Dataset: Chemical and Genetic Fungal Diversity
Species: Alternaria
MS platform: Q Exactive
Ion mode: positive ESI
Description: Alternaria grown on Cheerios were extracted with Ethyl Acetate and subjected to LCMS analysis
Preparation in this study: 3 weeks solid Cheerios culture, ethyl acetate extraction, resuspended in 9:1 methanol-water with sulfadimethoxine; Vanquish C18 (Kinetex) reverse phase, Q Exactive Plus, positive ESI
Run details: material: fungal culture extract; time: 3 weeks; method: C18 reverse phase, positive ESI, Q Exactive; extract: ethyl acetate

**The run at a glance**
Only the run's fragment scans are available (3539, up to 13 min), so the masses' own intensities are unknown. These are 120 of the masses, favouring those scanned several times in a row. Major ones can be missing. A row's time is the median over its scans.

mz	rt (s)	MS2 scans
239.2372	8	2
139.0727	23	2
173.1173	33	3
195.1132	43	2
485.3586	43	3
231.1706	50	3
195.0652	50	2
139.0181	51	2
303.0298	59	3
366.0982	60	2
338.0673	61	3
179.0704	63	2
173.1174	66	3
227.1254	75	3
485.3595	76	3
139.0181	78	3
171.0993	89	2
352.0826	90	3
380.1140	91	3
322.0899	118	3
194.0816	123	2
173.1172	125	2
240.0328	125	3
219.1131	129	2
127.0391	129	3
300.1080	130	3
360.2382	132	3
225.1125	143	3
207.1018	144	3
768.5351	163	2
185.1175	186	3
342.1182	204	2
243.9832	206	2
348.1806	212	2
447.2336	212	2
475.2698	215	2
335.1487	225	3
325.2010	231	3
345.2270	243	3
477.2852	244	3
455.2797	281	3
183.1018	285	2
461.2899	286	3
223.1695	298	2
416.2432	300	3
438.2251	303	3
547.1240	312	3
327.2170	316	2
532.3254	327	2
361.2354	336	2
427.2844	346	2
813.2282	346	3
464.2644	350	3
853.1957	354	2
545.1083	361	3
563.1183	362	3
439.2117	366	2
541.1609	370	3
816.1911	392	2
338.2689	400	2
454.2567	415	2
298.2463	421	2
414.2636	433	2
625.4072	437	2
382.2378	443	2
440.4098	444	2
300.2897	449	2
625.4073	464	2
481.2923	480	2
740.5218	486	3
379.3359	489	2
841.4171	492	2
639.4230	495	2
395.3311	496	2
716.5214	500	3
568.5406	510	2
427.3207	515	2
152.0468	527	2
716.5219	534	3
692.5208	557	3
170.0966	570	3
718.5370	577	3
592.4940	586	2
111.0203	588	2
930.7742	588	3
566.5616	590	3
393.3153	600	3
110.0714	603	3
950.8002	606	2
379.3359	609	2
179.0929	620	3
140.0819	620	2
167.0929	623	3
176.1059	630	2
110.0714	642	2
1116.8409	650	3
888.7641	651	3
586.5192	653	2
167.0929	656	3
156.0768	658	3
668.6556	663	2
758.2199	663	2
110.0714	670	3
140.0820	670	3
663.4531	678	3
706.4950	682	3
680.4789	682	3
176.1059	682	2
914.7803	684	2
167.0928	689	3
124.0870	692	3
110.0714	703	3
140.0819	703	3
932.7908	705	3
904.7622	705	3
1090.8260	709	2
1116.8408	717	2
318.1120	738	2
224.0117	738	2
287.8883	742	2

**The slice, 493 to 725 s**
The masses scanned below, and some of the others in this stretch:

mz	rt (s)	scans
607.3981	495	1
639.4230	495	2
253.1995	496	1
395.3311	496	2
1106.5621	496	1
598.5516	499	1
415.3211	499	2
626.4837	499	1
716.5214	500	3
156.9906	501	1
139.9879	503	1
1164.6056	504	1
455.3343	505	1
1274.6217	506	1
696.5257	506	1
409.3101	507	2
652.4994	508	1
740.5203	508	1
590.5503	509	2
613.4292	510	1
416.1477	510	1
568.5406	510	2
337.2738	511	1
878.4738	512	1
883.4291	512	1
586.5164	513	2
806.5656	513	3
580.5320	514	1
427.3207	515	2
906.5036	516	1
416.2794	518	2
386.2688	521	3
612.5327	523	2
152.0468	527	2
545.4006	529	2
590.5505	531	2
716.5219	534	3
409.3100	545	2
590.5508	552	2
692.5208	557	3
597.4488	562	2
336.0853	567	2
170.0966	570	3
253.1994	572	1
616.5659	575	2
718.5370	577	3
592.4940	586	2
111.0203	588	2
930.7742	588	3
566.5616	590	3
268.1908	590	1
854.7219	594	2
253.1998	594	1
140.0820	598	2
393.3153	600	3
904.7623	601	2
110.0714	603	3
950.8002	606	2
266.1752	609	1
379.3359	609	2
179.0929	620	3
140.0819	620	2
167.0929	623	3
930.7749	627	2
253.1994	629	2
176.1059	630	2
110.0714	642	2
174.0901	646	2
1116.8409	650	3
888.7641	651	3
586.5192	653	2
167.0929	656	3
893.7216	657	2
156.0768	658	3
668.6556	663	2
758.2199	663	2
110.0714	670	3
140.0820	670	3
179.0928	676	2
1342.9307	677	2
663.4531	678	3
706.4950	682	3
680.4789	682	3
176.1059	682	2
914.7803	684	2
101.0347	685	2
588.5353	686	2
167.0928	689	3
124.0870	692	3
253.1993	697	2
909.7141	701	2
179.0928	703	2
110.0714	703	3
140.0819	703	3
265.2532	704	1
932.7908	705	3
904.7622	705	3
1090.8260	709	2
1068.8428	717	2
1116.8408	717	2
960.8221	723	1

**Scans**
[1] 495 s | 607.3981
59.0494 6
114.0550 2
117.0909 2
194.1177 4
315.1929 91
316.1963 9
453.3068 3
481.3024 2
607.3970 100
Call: Composition C36H56NaO6+; not identified further. Likely class: Benzene and substituted derivatives. A better scan would help confirm this.

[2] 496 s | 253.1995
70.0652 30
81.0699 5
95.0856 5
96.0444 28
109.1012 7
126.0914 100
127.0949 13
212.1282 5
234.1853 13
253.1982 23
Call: Composition C15H26NO2+; not identified further. What was isolated is the M+1 isotope of that ion.

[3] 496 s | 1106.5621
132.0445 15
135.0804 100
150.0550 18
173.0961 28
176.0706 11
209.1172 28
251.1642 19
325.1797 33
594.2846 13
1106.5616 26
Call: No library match. No confident formula. Fragments with one fitting formula: 135.0804 C9H11O+.

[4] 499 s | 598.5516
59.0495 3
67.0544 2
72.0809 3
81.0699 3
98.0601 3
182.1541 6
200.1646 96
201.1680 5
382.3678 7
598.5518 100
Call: Ion formula probably C35H72N3O4+.

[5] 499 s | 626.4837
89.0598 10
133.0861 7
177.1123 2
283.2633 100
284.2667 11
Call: Likely CCCCCCCCCCCCCCCC(=O)OCCOCCOCCOCCOCCOCCOCCOCCO or a close isomer (C32H64O10, [M+NH4]+).

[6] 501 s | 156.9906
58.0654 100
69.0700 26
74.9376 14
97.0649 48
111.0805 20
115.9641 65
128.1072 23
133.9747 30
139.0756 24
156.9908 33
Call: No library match. No confident formula.

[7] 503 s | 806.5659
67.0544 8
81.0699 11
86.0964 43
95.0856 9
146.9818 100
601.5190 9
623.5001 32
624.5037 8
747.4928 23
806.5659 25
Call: C44H82NNaO8P+; most likely C44H82NO8P as [M+Na]+. No structure assigned. Likely class: Glycerophospholipids.

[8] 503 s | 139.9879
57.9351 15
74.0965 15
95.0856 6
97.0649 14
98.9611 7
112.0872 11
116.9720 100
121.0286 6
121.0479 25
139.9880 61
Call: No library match. No confident formula.

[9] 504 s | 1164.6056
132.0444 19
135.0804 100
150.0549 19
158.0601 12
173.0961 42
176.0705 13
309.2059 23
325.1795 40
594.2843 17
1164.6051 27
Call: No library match. No confident formula. Fragments with one fitting formula: 135.0804 C9H11O+.

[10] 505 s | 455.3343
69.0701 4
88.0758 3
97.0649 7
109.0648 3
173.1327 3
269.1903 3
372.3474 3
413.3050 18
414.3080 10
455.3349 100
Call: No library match. No confident formula. Fragments with one fitting formula: 173.1327 C13H17+, 109.0648 C7H9O+, 97.0649 C6H9O+, 88.0758 C4H10NO+, 69.0701 C5H9+.

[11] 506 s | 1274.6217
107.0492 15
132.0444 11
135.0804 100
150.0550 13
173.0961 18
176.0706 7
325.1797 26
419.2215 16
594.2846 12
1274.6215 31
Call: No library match. No confident formula. Fragments with one fitting formula: 135.0804 C9H11O+, 107.0492 C7H7O+.

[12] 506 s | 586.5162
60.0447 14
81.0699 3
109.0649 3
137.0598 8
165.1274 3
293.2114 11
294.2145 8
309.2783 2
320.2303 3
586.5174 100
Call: C36H69NNaO3+; most likely C36H69NO3 as [M+Na]+. No structure assigned. This ion alone may not settle the call.

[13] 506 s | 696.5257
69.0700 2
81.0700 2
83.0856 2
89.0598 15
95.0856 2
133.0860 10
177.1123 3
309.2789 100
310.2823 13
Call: [M+NH4]+ of C36H70O11; a weak lead is CCCCCCCCC=CCCCCCCCC(=O)OCCOCCOCCOCCOCCOCCOCCOCCOCCO or something close to it.

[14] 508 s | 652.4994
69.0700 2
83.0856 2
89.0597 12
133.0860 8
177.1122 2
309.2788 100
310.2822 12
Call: [M+NH4]+ of C34H66O10; a weak lead is CCCCCCCCC=CCCCCCCCC(=O)OCCOCCOCCOCCOCCOCCOCCOCCO or something close to it. Likely class: Fatty Acyls.

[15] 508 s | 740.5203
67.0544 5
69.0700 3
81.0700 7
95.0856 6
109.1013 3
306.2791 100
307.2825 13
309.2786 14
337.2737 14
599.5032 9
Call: Peaks explained: 599.5032 C39H67O4+, 337.2737 C21H37O3+, 309.2786 C20H37O2+, 306.2791 C20H36NO+, 95.0856 C7H11+, 81.0700 C6H9+. [M+H]+ of C41H74NO8P; a weak lead is LNAPE 18:2/N-18:2, CCCCCC=CCC=CCCCCCCCC(=O)NCCOP(=O)(O)OCC(O)COC(=O)CCCCCCCC=CCC=CCCCCC or something close to it.

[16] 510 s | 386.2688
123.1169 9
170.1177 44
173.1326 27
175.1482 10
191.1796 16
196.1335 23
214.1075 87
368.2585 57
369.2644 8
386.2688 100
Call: Fragment formulas: 368.2585 C24H34NO2+, 196.1335 C11H18NO2+, 191.1796 C14H23+, 175.1482 C13H19+, 173.1326 C13H17+, 170.1177 C9H16NO2+. C24H36NO3+; most likely C24H35NO3 as [M+H]+. No structure assigned.

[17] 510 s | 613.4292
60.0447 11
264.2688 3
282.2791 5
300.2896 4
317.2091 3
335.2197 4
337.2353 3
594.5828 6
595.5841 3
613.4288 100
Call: Ion formula probably C32H62NaO9+. This ion alone may not settle the call.

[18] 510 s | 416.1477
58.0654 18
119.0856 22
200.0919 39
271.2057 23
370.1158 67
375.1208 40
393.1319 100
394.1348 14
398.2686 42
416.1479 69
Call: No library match. No confident formula. Fragments with one fitting formula: 119.0856 C9H11+, 58.0654 C3H8N+.

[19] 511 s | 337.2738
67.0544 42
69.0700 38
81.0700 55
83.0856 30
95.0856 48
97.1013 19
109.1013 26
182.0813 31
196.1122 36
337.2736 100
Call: Tentatively the lipid MG 18:2 (C21H38O4, [M+H-H2O]+).

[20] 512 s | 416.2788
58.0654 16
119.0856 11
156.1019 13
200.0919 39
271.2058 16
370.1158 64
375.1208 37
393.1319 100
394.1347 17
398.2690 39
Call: C25H38NO4+; most likely C25H37NO4 as [M+H]+. No structure assigned. Some main peaks are unassigned, so the spectrum may be mixed.

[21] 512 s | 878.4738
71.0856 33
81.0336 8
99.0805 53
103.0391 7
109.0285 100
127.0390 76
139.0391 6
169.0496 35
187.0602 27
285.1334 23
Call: C42H72NO18+; most likely C42H68O18 as [M+NH4]+. No structure assigned.

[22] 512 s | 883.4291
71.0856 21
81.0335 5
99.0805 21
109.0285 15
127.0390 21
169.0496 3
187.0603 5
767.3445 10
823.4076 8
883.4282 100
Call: Appears at about the same time as scan 21, and the two masses fit one molecule, C42H68O18, as [M+NH4]+ there and [M+Na]+ here. So this ion is probably C42H68NaO18+.

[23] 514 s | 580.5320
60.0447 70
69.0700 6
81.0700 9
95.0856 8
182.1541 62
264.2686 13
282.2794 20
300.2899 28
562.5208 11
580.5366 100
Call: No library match. Candidate ion formulas, none certain: C36H70NO4+, score 0.86. Top candidate: [M+H]+ of C36H69NO4. Losses from the precursor: H2O to 562.5208. Fragments with one fitting formula: 95.0856 C7H11+, 81.0700 C6H9+, 69.0700 C5H9+, 60.0447 C2H6NO+.

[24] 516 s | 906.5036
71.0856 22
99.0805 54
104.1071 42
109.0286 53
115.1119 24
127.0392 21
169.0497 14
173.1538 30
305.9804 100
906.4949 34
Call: Ion formula probably C44H76NO18+. A better scan would help confirm this.

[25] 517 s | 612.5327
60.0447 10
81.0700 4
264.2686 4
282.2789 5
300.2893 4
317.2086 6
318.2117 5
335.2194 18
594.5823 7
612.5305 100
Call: C38H71NNaO3+; most likely C38H71NO3 as [M+Na]+. No structure assigned. This ion alone may not settle the call.

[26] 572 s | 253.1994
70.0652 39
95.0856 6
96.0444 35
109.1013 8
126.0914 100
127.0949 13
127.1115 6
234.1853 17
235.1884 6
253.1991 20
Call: Composition C15H26NO2+; not identified further. What was isolated is the M+1 isotope of that ion.

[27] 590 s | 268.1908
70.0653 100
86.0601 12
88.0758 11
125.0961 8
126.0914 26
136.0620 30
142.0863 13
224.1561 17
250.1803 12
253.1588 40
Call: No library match. No confident formula. Losses from the precursor: H2O to 250.1803. Fragments with one fitting formula: 142.0863 C7H12NO2+, 126.0914 C7H12NO+, 88.0758 C4H10NO+, 86.0601 C4H8NO+, 70.0653 C4H8N+. Commonly read as 70.0653 (proline immonium), though other structures fit.

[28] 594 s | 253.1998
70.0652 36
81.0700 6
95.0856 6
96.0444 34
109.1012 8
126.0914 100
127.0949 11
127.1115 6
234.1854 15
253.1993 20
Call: Composition C15H26NO2+; not identified further. What was isolated is the M+1 isotope of that ion.

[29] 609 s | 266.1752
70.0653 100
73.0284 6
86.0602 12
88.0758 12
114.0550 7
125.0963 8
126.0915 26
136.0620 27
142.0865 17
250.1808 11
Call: Ion formula probably C15H24NO3+.

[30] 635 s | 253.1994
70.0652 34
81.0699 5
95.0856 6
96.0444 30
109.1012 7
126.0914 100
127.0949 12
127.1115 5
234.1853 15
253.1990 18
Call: Composition C15H26NO2+; not identified further. What was isolated is the M+1 isotope of that ion.

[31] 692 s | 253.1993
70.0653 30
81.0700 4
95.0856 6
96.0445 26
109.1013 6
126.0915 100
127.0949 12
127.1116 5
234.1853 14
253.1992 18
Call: Composition C15H26NO2+; not identified further. What was isolated is the M+1 isotope of that ion.

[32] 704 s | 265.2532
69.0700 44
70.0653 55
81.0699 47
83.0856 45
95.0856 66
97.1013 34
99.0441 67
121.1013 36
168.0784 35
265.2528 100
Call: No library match. No confident formula. Fragments with one fitting formula: 97.1013 C7H13+, 95.0856 C7H11+, 83.0856 C6H11+, 81.0699 C6H9+, 69.0700 C5H9+.

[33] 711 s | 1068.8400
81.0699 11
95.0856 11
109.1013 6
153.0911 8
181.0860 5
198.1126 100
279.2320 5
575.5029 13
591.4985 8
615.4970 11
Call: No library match. No confident formula. Fragments with one fitting formula: 109.1013 C8H13+, 95.0856 C7H11+, 81.0699 C6H9+.

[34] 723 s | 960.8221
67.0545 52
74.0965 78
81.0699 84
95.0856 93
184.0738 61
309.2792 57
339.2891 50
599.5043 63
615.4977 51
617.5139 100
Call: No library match. No confident formula. Fragments with one fitting formula: 95.0856 C7H11+, 81.0699 C6H9+, 74.0965 C4H12N+, 67.0545 C5H7+.

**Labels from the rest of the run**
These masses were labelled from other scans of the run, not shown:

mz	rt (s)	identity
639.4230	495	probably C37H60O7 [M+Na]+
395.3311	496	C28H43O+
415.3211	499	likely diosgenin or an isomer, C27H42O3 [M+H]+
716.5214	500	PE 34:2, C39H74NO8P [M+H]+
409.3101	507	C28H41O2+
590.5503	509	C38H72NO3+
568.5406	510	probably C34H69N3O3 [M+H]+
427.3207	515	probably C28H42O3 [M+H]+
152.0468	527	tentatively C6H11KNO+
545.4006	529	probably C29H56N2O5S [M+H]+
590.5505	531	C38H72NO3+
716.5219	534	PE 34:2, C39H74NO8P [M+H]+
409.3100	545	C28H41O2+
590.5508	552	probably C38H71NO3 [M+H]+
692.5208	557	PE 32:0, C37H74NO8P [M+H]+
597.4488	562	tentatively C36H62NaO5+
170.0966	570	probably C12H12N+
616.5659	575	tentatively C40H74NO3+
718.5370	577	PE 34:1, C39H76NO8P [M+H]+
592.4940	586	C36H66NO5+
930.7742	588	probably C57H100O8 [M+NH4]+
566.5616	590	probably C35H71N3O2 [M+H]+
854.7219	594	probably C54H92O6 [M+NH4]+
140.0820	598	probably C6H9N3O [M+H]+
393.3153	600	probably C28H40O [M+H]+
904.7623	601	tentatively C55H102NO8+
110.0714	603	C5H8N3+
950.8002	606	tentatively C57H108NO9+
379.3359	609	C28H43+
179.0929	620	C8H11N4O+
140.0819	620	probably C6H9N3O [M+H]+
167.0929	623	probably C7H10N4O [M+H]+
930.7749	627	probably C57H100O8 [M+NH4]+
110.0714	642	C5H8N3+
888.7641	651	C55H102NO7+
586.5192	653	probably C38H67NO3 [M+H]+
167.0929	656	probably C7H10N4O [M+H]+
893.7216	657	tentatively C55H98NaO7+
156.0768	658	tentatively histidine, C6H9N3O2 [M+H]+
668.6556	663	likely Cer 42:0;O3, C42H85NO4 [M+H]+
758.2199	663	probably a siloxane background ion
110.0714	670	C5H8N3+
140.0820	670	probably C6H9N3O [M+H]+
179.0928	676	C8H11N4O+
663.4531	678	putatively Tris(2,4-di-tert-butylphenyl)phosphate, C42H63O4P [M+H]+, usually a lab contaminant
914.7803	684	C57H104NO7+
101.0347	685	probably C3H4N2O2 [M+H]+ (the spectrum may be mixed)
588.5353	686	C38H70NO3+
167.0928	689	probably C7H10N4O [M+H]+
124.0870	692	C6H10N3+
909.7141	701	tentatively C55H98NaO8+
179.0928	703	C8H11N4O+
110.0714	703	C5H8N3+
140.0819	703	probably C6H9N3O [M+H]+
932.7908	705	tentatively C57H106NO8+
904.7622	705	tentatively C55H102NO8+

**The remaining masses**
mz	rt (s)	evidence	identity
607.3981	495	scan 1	probably C36H56NaO6+
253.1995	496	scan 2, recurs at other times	perhaps an isotope peak of C15H26NO2+ (perhaps background, or a peak's tail)
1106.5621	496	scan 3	unknown
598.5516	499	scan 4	tentatively C35H72N3O4+
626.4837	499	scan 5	likely CCCCCCCCCCCCCCCC(=O)OCCOCCOCCOCCOCCOCCOCCOCCO or an isomer, C32H64O10 [M+NH4]+, usually a lab contaminant
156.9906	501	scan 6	unknown
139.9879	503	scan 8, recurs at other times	unknown (perhaps background, or a peak's tail)
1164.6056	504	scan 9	unknown
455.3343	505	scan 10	unknown
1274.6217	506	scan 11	unknown
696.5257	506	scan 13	tentatively CCCCCCCCC=CCCCCCCCC(=O)OCCOCCOCCOCCOCCOCCOCCOCCOCCO or an isomer, C36H70O11 [M+NH4]+, usually a lab contaminant
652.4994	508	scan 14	tentatively CCCCCCCCC=CCCCCCCCC(=O)OCCOCCOCCOCCOCCOCCOCCOCCO or an isomer, C34H66O10 [M+NH4]+, usually a lab contaminant
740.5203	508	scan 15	tentatively LNAPE 18:2/N-18:2 or an isomer, C41H74NO8P [M+H]+
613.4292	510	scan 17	tentatively C32H62NaO9+
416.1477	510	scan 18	unknown
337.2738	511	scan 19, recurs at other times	tentatively MG 18:2, C21H38O4 [M+H-H2O]+ (perhaps background, or a peak's tail)
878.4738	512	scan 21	probably C42H68O18 [M+NH4]+
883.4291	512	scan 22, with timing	probably [M+Na]+ of the molecule that gives 878.4738 (C42H68O18)
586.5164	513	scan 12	probably C36H69NO3 [M+Na]+
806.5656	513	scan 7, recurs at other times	probably C44H82NO8P [M+Na]+ (perhaps background, or a peak's tail)
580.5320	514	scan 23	unknown
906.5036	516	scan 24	tentatively C44H76NO18+
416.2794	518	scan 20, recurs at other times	probably C25H37NO4 [M+H]+ (the spectrum may be mixed) (perhaps background, or a peak's tail)
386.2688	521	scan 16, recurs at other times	probably C24H35NO3 [M+H]+ (perhaps background, or a peak's tail)
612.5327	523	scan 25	probably C38H71NO3 [M+Na]+
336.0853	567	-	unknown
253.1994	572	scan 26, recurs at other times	perhaps an isotope peak of C15H26NO2+ (perhaps background, or a peak's tail)
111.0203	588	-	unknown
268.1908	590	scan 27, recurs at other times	unknown (perhaps background, or a peak's tail)
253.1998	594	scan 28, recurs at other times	perhaps an isotope peak of C15H26NO2+ (perhaps background, or a peak's tail)
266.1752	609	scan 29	tentatively C15H24NO3+
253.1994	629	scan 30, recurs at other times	perhaps an isotope peak of C15H26NO2+ (perhaps background, or a peak's tail)
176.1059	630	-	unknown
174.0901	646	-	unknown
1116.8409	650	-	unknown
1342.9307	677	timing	probably [2M+NH4]+ of the molecule that gives 663.4531 (putatively Tris(2,4-di-tert-butylphenyl)phosphate), usually a lab contaminant
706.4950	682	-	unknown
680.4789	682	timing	probably [M+NH4]+ of the molecule that gives 663.4531 (putatively Tris(2,4-di-tert-butylphenyl)phosphate), usually a lab contaminant
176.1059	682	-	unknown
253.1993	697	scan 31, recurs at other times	perhaps an isotope peak of C15H26NO2+ (perhaps background, or a peak's tail)
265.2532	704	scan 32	unknown
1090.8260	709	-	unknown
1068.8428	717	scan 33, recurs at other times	unknown (perhaps background, or a peak's tail)
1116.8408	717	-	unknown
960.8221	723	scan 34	unknown

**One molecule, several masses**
- At 512 s, 2 masses probably come from one molecule, C42H68O18: 878.4738 [M+NH4]+ and 883.4291 [M+Na]+.
- At 678 s, 3 masses probably come from one molecule, putatively Tris(2,4-di-tert-butylphenyl)phosphate (C42H63O4P), usually a lab contaminant: 663.4531 [M+H]+, 680.4789 [M+NH4]+ and 1342.9307 [2M+NH4]+.